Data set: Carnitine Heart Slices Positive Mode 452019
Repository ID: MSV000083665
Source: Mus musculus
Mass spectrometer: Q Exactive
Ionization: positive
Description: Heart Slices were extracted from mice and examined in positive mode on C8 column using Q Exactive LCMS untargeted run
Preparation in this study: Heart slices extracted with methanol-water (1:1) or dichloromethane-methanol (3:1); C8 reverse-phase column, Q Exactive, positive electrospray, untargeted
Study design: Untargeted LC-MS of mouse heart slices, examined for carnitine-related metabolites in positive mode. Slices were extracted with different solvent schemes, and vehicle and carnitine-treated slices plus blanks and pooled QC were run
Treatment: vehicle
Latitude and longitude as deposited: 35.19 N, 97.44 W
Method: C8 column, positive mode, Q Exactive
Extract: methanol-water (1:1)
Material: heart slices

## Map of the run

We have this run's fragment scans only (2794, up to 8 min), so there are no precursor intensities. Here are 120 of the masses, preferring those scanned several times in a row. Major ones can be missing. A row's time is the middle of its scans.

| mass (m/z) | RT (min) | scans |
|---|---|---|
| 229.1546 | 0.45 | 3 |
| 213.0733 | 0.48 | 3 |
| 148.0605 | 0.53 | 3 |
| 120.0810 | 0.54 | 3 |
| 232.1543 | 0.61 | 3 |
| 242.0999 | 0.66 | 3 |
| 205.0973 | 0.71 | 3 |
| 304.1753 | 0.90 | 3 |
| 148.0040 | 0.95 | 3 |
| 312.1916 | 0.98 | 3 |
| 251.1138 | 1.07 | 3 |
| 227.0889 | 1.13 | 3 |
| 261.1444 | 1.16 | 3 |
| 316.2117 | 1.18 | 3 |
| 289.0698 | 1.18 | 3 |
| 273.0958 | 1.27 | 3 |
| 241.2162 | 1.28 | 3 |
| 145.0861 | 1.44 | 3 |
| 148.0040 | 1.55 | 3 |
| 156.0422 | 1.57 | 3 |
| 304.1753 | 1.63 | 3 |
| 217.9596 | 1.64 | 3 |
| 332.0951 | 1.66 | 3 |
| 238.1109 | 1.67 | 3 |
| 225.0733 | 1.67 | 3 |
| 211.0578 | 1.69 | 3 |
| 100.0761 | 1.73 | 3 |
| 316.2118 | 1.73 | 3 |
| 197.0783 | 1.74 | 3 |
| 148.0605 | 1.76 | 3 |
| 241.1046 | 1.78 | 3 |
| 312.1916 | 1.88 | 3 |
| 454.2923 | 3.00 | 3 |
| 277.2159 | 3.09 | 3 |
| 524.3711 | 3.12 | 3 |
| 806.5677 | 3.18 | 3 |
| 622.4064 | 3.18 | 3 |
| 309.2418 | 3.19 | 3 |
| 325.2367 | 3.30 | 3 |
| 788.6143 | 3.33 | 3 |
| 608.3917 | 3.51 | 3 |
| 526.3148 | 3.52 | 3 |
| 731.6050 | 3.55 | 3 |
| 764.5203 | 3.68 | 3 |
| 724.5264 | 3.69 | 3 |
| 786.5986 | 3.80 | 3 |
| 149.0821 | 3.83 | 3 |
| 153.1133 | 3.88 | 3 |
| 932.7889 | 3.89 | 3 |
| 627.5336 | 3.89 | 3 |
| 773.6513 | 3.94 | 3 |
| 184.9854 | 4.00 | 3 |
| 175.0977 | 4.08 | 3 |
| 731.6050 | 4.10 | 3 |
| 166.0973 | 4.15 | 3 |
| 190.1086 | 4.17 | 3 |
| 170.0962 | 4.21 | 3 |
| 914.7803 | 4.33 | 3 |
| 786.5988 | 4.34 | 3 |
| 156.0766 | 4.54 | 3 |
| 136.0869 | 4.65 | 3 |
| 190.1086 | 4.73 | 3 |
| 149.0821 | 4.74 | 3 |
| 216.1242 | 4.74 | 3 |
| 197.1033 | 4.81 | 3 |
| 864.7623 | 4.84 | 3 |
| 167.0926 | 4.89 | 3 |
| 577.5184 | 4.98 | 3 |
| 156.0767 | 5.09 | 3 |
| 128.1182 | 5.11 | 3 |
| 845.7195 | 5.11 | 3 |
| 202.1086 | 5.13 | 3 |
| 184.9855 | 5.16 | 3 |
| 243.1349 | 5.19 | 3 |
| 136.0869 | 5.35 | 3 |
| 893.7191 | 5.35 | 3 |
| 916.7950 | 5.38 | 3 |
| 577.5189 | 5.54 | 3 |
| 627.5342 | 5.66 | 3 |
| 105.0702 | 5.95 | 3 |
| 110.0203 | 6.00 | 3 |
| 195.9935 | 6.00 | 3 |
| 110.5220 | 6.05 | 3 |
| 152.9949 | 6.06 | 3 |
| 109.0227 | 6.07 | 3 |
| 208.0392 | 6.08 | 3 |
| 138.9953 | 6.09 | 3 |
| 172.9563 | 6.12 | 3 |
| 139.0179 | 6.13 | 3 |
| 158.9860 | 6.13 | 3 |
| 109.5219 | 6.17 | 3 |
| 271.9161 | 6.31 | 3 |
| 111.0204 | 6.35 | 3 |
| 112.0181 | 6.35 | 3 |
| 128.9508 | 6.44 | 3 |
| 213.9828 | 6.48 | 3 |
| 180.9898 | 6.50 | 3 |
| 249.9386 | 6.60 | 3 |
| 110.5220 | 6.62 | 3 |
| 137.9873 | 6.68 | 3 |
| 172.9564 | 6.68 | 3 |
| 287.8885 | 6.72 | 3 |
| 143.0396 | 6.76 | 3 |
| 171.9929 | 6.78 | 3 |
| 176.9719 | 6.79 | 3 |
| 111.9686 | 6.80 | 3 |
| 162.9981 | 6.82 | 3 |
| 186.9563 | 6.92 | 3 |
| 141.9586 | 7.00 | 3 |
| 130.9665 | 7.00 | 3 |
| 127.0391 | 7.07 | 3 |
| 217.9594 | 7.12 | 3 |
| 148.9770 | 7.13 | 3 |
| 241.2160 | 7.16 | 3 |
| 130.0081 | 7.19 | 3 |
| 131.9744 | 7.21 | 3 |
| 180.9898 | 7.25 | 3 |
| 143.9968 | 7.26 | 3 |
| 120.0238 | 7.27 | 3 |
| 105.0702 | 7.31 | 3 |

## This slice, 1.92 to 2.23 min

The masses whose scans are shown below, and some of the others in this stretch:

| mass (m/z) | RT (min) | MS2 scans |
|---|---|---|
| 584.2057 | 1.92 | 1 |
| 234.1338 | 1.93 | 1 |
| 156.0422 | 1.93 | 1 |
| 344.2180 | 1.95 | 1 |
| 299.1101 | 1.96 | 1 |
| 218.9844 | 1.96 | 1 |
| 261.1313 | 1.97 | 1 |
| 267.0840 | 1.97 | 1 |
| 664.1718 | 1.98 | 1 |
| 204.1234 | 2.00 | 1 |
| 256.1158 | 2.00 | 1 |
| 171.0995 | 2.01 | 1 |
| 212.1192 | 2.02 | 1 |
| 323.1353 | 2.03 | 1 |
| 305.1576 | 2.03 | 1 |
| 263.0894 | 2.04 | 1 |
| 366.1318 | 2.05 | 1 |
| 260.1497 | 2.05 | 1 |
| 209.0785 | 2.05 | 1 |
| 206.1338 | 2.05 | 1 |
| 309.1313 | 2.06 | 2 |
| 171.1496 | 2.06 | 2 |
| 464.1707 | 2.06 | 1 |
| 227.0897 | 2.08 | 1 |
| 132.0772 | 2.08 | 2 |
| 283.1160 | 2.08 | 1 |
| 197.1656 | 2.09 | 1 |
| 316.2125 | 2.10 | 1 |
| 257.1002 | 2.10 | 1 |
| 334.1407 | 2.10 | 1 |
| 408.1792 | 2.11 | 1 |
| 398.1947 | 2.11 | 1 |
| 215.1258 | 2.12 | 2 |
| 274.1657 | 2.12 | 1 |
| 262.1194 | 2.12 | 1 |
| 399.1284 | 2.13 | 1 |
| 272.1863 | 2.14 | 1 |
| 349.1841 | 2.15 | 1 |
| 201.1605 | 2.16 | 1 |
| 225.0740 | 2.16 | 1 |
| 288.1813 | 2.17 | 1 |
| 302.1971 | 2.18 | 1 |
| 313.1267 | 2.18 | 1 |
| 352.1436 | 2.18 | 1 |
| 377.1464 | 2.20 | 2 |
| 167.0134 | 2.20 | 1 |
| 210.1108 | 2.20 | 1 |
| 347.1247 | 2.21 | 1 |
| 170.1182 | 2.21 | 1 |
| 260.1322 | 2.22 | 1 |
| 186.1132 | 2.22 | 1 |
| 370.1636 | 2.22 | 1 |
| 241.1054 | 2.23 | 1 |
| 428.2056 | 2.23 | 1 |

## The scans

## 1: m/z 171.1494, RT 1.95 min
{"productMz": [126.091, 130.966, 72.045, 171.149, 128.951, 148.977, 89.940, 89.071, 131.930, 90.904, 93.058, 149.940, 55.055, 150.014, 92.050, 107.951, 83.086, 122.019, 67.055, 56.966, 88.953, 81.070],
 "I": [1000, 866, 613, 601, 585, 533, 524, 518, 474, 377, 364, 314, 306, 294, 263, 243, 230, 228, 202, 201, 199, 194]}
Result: Best ion formula, uncertain: C9H19N2O+. This scan alone may not settle the call.

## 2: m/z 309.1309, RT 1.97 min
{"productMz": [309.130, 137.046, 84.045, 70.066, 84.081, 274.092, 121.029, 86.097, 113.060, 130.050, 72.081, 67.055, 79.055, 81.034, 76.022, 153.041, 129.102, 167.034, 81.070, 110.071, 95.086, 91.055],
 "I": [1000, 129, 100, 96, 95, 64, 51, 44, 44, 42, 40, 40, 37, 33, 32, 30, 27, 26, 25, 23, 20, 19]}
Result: Tentative formulas, best first: C12H17N6O4+ 0.62. Top candidate: [M+H]+ of C12H16N6O4. If C12H17N6O4+: peaks explained: 167.034 C8H7O4+, 153.041 C5H5N4O2+, 137.046 C5H5N4O+, 130.050 C5H8NO3+, 129.102 C6H13N2O+, 121.029 C7H5O2+, 113.060 C6H9O2+, 110.071 C5H8N3+, 95.086 C7H11+, 91.055 C7H7+, 86.097 C5H12N+, 84.081 C5H10N+, 84.045 C4H6NO+, 81.070 C6H9+, 81.034 C5H5O+, 79.055 C6H7+, 72.081 C4H10N+, 70.066 C4H8N+, 67.055 C5H7+.

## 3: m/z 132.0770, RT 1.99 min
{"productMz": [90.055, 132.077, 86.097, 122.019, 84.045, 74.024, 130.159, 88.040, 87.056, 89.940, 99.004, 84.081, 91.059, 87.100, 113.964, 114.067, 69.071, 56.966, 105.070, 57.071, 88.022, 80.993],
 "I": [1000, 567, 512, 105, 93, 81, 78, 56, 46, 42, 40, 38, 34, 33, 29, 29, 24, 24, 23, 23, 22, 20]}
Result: Likely Creatine, CN(CC(=O)O)C(=N)N (C4H9N3O2, [M+H]+). (p = 0.81).
Assigned peaks:
  m/z 74.024 C2H4NO2+ (C2H6N2 lost)
  m/z 87.056 C3H7N2O+ (CH3NO lost)
  m/z 88.040 C3H6NO2+ (CH4N2 lost)
  m/z 90.055 C3H8NO2+ (CH2N2 lost)
  m/z 132.077 precursor
Ranked candidates for C4H9N3O2 [M+H]+:
  Creatine, CN(CC(=O)O)C(=N)N, p=0.81
  other, p=0.19

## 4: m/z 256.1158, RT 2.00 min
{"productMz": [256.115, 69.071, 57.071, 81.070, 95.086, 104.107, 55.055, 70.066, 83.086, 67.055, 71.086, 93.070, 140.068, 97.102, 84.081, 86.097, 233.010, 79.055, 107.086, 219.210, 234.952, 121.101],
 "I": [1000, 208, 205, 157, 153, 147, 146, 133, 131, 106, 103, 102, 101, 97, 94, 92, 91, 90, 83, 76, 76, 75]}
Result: Best ion formula, uncertain: C10H19NNaO5+. The call may need more than this one scan. (p = 0.51).
Assigned peaks:
  m/z 55.055 C4H7+
  m/z 57.071 C4H9+
  m/z 67.055 C5H7+
  m/z 69.071 C5H9+
  m/z 70.066 C4H8N+
  m/z 71.086 C5H11+
  m/z 79.055 C6H7+
  m/z 81.070 C6H9+
  m/z 83.086 C6H11+
  m/z 84.081 C5H10N+
  m/z 86.097 C5H12N+
  m/z 93.070 C7H9+
  m/z 95.086 C7H11+
  m/z 97.102 C7H13+
  m/z 104.107 C5H14NO+
  m/z 107.086 C8H11+
  m/z 121.101 C9H13+
  m/z 140.068 C5H11NNaO2+
  m/z 256.115 precursor

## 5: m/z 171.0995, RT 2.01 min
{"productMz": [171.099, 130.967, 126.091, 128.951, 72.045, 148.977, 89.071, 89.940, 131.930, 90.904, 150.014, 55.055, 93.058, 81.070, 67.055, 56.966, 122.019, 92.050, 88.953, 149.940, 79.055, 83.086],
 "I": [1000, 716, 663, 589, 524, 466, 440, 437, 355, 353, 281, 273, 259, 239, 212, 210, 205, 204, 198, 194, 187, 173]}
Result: Best ion formula, uncertain: C12H12N+. What was isolated is the M+1 isotope of that ion.

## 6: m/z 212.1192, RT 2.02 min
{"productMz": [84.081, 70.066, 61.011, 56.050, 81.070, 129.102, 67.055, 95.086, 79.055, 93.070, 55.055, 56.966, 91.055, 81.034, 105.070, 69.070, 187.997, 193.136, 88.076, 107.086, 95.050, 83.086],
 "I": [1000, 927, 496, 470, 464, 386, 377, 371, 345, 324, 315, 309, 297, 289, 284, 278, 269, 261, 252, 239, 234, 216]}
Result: Low-mass fragments fit 107.086 C8H11+, 105.070 C8H9+, 95.086 C7H11+, 93.070 C7H9+, 91.055 C7H7+, 84.081 C5H10N+, 83.086 C6H11+, 81.070 C6H9+, 79.055 C6H7+, 70.066 C4H8N+, 69.070 C5H9+, 67.055 C5H7+, 56.050 C3H6N+, 55.055 C4H7+.

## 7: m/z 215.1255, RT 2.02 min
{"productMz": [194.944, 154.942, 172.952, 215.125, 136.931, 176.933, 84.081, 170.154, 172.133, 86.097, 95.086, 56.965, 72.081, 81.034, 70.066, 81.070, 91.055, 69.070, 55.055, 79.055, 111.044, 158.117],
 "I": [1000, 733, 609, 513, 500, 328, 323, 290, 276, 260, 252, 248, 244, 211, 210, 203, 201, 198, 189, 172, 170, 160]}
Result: Low-mass fragments fit 86.097 C5H12N+, 84.081 C5H10N+, 72.081 C4H10N+, 70.066 C4H8N+.

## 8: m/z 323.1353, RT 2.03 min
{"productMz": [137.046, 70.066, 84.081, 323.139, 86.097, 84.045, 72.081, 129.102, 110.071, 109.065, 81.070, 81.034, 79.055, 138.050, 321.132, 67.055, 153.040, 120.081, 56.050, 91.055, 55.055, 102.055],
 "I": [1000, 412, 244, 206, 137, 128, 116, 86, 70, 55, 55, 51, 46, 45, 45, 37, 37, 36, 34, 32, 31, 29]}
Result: Low-mass fragments fit 110.071 C5H8N3+, 109.065 C7H9O+, 86.097 C5H12N+, 84.081 C5H10N+, 84.045 C4H6NO+, 81.070 C6H9+, 81.034 C5H5O+, 72.081 C4H10N+, 70.066 C4H8N+. Tentative formulas, best first: C17H18F3N2O+ 0.09.

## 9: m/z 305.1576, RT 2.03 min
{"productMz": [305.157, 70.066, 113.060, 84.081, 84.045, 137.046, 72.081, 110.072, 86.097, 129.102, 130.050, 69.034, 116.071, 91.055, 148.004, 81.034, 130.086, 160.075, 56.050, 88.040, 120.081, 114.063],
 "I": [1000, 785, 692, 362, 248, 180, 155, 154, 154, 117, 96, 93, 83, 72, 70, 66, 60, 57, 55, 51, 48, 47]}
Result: Low-mass fragments fit 130.050 C5H8NO3+, 120.081 C8H10N+, 116.071 C5H10NO2+, 113.060 C6H9O2+, 110.072 C5H8N3+, 91.055 C7H7+, 88.040 C3H6NO2+, 86.097 C5H12N+, 84.081 C5H10N+, 84.045 C4H6NO+, 81.034 C5H5O+, 72.081 C4H10N+, 70.066 C4H8N+, 69.034 C4H5O+, 56.050 C3H6N+.

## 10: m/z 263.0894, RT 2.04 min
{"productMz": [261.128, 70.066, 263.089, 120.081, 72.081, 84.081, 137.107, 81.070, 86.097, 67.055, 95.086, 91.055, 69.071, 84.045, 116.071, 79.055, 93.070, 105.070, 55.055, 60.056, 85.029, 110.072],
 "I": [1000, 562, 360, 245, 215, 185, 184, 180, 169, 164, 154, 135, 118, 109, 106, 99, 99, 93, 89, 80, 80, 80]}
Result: Low-mass fragments fit 120.081 C8H10N+, 116.071 C5H10NO2+, 110.072 C5H8N3+, 105.070 C8H9+, 95.086 C7H11+, 93.070 C7H9+, 91.055 C7H7+, 86.097 C5H12N+, 85.029 C4H5O2+, 84.081 C5H10N+, 84.045 C4H6NO+, 81.070 C6H9+, 79.055 C6H7+, 72.081 C4H10N+, 70.066 C4H8N+, 69.071 C5H9+, 67.055 C5H7+, 55.055 C4H7+.

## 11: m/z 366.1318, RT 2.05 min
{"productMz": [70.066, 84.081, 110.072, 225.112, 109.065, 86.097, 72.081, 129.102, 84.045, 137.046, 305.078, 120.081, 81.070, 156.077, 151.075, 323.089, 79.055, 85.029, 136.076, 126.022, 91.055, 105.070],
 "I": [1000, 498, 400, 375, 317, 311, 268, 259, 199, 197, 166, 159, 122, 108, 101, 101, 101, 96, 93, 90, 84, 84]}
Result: Low-mass fragments fit 156.077 C6H10N3O2+, 120.081 C8H10N+, 110.072 C5H8N3+, 109.065 C7H9O+, 105.070 C8H9+, 91.055 C7H7+, 86.097 C5H12N+, 85.029 C4H5O2+, 84.081 C5H10N+, 84.045 C4H6NO+, 81.070 C6H9+, 79.055 C6H7+, 72.081 C4H10N+, 70.066 C4H8N+.

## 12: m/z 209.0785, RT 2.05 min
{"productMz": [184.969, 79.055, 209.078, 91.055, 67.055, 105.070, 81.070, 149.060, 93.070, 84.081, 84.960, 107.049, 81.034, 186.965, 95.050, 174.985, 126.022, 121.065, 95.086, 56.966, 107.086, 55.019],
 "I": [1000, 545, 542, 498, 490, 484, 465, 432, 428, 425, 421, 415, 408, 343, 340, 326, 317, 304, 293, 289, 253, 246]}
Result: Low-mass fragments fit 107.086 C8H11+, 95.086 C7H11+, 95.050 C6H7O+, 93.070 C7H9+, 81.070 C6H9+, 81.034 C5H5O+, 79.055 C6H7+, 67.055 C5H7+, 55.019 C3H3O+.

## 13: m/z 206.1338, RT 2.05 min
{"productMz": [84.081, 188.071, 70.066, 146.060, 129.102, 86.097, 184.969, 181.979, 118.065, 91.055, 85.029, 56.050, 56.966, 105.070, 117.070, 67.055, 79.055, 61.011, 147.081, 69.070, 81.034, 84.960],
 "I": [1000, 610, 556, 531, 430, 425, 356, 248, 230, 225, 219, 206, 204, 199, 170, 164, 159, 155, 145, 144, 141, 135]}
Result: Low-mass fragments fit 86.097 C5H12N+, 84.081 C5H10N+, 70.066 C4H8N+, 69.070 C5H9+, 56.050 C3H6N+.

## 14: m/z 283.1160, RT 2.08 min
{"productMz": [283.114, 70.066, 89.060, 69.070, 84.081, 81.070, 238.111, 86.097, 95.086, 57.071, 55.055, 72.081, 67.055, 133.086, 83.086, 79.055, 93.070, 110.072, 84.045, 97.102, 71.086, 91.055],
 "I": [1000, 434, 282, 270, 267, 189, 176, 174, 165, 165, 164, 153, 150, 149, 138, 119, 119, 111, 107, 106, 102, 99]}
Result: Low-mass fragments fit 110.072 C5H8N3+, 97.102 C7H13+, 95.086 C7H11+, 93.070 C7H9+, 91.055 C7H7+, 89.060 C4H9O2+, 86.097 C5H12N+, 84.081 C5H10N+, 84.045 C4H6NO+, 83.086 C6H11+, 81.070 C6H9+, 79.055 C6H7+, 72.081 C4H10N+, 71.086 C5H11+, 70.066 C4H8N+, 69.070 C5H9+, 67.055 C5H7+, 57.071 C4H9+, 55.055 C4H7+.

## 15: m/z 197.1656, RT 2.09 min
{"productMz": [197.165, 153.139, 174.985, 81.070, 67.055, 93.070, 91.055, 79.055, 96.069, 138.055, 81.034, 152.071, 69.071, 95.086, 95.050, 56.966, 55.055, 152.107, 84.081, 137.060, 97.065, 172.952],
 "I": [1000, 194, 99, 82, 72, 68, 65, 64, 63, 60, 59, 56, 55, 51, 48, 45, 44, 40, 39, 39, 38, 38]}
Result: Best ion formula, uncertain: C11H21N2O+. The call may need more than this one scan. (p = 0.60).
Assigned peaks:
  m/z 55.055 C4H7+
  m/z 67.055 C5H7+
  m/z 69.071 C5H9+
  m/z 79.055 C6H7+
  m/z 81.034 C5H5O+
  m/z 81.070 C6H9+
  m/z 84.081 C5H10N+
  m/z 91.055 C7H7+
  m/z 93.070 C7H9+
  m/z 95.050 C6H7O+
  m/z 95.086 C7H11+
  m/z 97.065 C6H9O+
  m/z 152.107 C9H14NO+ (C2H7N lost)
  m/z 153.139 C9H17N2+ (C2H4O lost)
  m/z 197.165 precursor

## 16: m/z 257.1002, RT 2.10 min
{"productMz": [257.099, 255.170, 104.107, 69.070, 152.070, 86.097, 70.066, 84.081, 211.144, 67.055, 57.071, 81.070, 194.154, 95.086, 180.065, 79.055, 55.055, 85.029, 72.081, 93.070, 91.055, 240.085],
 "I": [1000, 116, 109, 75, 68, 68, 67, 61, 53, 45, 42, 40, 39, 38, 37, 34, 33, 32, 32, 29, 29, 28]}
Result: Low-mass fragments fit 104.107 C5H14NO+, 95.086 C7H11+, 93.070 C7H9+, 91.055 C7H7+, 86.097 C5H12N+, 85.029 C4H5O2+, 84.081 C5H10N+, 81.070 C6H9+, 79.055 C6H7+, 72.081 C4H10N+, 70.066 C4H8N+, 69.070 C5H9+, 67.055 C5H7+, 57.071 C4H9+, 55.055 C4H7+.

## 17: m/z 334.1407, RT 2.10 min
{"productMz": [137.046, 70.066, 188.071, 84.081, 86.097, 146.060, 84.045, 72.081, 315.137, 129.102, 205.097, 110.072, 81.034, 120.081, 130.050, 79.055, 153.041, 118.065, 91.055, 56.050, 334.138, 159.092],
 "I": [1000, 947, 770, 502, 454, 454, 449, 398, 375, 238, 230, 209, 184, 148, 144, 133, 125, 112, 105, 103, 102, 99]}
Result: Low-mass fragments fit 159.092 C10H11N2+, 130.050 C5H8NO3+, 120.081 C8H10N+, 118.065 C8H8N+, 110.072 C5H8N3+, 91.055 C7H7+, 86.097 C5H12N+, 84.081 C5H10N+, 84.045 C4H6NO+, 81.034 C5H5O+, 79.055 C6H7+, 72.081 C4H10N+, 70.066 C4H8N+, 56.050 C3H6N+. Tentative formulas, best first: C17H16N7O+ 0.16.

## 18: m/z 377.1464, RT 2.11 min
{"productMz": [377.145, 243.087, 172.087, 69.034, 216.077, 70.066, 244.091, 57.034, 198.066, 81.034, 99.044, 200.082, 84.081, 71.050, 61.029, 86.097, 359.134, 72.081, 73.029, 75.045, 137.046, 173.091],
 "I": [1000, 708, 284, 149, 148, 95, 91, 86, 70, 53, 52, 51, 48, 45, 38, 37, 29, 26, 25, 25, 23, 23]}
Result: Level 2: Riboflavin | C17H20N4O6 | [M+H]+ | Cc1cc2nc3c(=O)[nH]c(=O)nc-3n(CC(O)C(O)C(O)CO)c2cc1C.
Assigned peaks:
  m/z 57.034 C3H5O+
  m/z 61.029 C2H5O2+
  m/z 69.034 C4H5O+
  m/z 71.050 C4H7O+
  m/z 73.029 C3H5O2+
  m/z 75.045 C3H7O2+
  m/z 81.034 C5H5O+
  m/z 99.044 C5H7O2+
  m/z 172.087 C10H10N3+
  m/z 198.066 C11H8N3O+
  m/z 200.082 C11H10N3O+
  m/z 216.077 C11H10N3O2+
  m/z 377.145 precursor

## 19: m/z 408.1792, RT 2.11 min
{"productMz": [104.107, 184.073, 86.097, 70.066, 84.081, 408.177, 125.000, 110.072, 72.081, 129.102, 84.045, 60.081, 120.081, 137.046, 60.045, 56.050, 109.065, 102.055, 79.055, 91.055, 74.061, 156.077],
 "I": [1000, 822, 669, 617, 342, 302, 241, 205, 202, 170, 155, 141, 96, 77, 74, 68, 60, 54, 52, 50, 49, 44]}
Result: Low-mass fragments fit 120.081 C8H10N+, 110.072 C5H8N3+, 109.065 C7H9O+, 104.107 C5H14NO+, 102.055 C4H8NO2+, 91.055 C7H7+, 86.097 C5H12N+, 84.081 C5H10N+, 84.045 C4H6NO+, 79.055 C6H7+, 72.081 C4H10N+, 70.066 C4H8N+, 60.081 C3H10N+, 60.045 C2H6NO+, 56.050 C3H6N+.

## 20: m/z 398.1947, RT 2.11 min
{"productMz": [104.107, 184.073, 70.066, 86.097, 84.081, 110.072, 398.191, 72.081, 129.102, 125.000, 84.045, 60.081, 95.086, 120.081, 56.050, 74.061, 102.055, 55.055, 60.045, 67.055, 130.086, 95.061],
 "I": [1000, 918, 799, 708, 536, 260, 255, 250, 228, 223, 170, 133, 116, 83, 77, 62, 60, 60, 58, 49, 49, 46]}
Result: Tentatively the lipid LPC 8:1;O (C16H32NO8P, [M+H]+). (p = 0.58).
Assigned peaks:
  m/z 55.055 C4H7+
  m/z 56.050 C3H6N+
  m/z 60.045 C2H6NO+
  m/z 60.081 C3H10N+
  m/z 67.055 C5H7+
  m/z 70.066 C4H8N+
  m/z 72.081 C4H10N+
  m/z 74.061 C3H8NO+
  m/z 84.045 C4H6NO+
  m/z 84.081 C5H10N+
  m/z 86.097 C5H12N+
  m/z 95.086 C7H11+
  m/z 102.055 C4H8NO2+
  m/z 104.107 C5H14NO+
  m/z 120.081 C8H10N+
  m/z 125.000 C2H6O4P+
  m/z 130.086 C6H12NO2+
  m/z 184.073 C5H15NO4P+
  m/z 398.191 precursor

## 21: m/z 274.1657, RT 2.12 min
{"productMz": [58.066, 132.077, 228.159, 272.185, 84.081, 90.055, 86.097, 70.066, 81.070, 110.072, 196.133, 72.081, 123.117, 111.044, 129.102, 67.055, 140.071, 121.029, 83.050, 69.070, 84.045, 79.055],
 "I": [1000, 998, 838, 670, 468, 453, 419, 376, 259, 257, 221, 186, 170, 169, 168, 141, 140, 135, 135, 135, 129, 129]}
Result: Low-mass fragments fit 123.117 C9H15+, 111.044 C6H7O2+, 110.072 C5H8N3+, 90.055 C3H8NO2+, 86.097 C5H12N+, 84.081 C5H10N+, 84.045 C4H6NO+, 83.050 C5H7O+, 81.070 C6H9+, 79.055 C6H7+, 72.081 C4H10N+, 70.066 C4H8N+, 69.070 C5H9+, 67.055 C5H7+, 58.066 C3H8N+.

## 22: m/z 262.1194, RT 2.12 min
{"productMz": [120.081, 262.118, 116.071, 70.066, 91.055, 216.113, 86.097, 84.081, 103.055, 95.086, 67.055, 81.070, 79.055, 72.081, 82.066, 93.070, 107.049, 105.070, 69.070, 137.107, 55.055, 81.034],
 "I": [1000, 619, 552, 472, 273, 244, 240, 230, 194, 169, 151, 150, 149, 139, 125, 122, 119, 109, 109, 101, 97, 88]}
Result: Low-mass fragments fit 137.107 C8H13N2+, 120.081 C8H10N+, 116.071 C5H10NO2+, 107.049 C7H7O+, 105.070 C8H9+, 103.055 C8H7+, 95.086 C7H11+, 93.070 C7H9+, 91.055 C7H7+, 86.097 C5H12N+, 84.081 C5H10N+, 82.066 C5H8N+, 81.070 C6H9+, 81.034 C5H5O+, 79.055 C6H7+, 72.081 C4H10N+, 70.066 C4H8N+, 69.070 C5H9+, 67.055 C5H7+, 55.055 C4H7+. Tentative formulas, best first: C13H16N3O3+ 0.41.

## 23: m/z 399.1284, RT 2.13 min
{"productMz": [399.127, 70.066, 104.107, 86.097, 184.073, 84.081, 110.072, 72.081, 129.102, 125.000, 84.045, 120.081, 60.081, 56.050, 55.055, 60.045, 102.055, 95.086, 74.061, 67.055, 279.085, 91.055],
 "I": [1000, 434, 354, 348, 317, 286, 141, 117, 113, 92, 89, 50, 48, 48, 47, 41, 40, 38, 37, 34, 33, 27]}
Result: Appears at about the same time as scan 18, and the two masses fit one molecule, C17H20N4O6, as [M+H]+ there and [M+Na]+ here. From this scan alone: Low-mass fragments fit 120.081 C8H10N+, 110.072 C5H8N3+, 104.107 C5H14NO+, 102.055 C4H8NO2+, 95.086 C7H11+, 91.055 C7H7+, 86.097 C5H12N+, 84.081 C5H10N+, 84.045 C4H6NO+, 74.061 C3H8NO+, 72.081 C4H10N+, 70.066 C4H8N+, 67.055 C5H7+, 60.081 C3H10N+, 60.045 C2H6NO+, 56.050 C3H6N+, 55.055 C4H7+.

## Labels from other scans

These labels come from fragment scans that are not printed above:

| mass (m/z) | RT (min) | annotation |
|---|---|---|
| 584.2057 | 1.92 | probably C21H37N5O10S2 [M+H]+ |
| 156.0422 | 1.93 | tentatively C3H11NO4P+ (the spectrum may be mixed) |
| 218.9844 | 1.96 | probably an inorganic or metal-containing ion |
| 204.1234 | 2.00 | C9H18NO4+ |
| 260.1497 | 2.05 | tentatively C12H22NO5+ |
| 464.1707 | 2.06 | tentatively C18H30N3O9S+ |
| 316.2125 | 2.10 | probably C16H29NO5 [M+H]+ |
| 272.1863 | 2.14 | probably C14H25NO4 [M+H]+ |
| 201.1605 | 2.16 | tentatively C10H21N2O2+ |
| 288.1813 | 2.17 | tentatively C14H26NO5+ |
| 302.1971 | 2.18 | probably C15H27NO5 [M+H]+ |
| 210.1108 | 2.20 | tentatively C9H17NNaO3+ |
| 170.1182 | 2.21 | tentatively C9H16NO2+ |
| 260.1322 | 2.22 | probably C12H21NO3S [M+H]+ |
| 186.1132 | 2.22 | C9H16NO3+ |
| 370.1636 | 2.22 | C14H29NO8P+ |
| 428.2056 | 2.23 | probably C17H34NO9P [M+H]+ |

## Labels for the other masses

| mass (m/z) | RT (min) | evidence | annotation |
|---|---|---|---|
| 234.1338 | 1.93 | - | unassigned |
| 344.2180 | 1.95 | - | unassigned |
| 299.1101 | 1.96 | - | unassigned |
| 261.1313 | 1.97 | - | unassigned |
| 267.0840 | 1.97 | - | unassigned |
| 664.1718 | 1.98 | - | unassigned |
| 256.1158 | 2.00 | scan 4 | tentatively C10H19NNaO5+ |
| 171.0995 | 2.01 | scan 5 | perhaps an isotope peak of C12H12N+ |
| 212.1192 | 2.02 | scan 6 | unassigned |
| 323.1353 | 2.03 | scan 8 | unassigned |
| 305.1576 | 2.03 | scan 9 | unassigned |
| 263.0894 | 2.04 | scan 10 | unassigned |
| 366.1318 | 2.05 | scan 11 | unassigned |
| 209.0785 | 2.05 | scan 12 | unassigned |
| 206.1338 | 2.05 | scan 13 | unassigned |
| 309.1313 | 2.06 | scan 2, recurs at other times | unassigned (perhaps background, or a peak's tail) |
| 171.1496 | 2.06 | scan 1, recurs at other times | tentatively C9H19N2O+ (perhaps background, or a peak's tail) |
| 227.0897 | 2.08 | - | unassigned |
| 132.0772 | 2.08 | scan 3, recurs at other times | likely Creatine, C4H9N3O2 [M+H]+ (perhaps background, or a peak's tail) |
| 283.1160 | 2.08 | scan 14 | unassigned |
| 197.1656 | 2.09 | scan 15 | tentatively C11H21N2O+ |
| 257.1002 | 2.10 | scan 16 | unassigned |
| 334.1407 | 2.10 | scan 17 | unassigned |
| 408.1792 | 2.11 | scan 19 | unassigned |
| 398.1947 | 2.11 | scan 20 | tentatively LPC 8:1;O, C16H32NO8P [M+H]+ |
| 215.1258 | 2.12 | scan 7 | unassigned |
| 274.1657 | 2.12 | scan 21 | unassigned |
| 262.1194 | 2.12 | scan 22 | unassigned |
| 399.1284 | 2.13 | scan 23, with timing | probably [M+Na]+ of the molecule that gives 377.1464 (putatively Riboflavin) |
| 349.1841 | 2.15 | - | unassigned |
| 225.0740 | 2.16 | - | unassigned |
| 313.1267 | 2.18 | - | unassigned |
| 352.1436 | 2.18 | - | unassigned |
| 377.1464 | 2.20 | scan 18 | putatively Riboflavin, C17H20N4O6 [M+H]+ |
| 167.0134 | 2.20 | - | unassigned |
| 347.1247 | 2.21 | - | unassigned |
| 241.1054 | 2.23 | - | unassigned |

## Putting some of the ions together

- At 2.20 min, 2 masses probably come from one molecule, putatively Riboflavin (C17H20N4O6): 377.1464 [M+H]+ and 399.1284 [M+Na]+.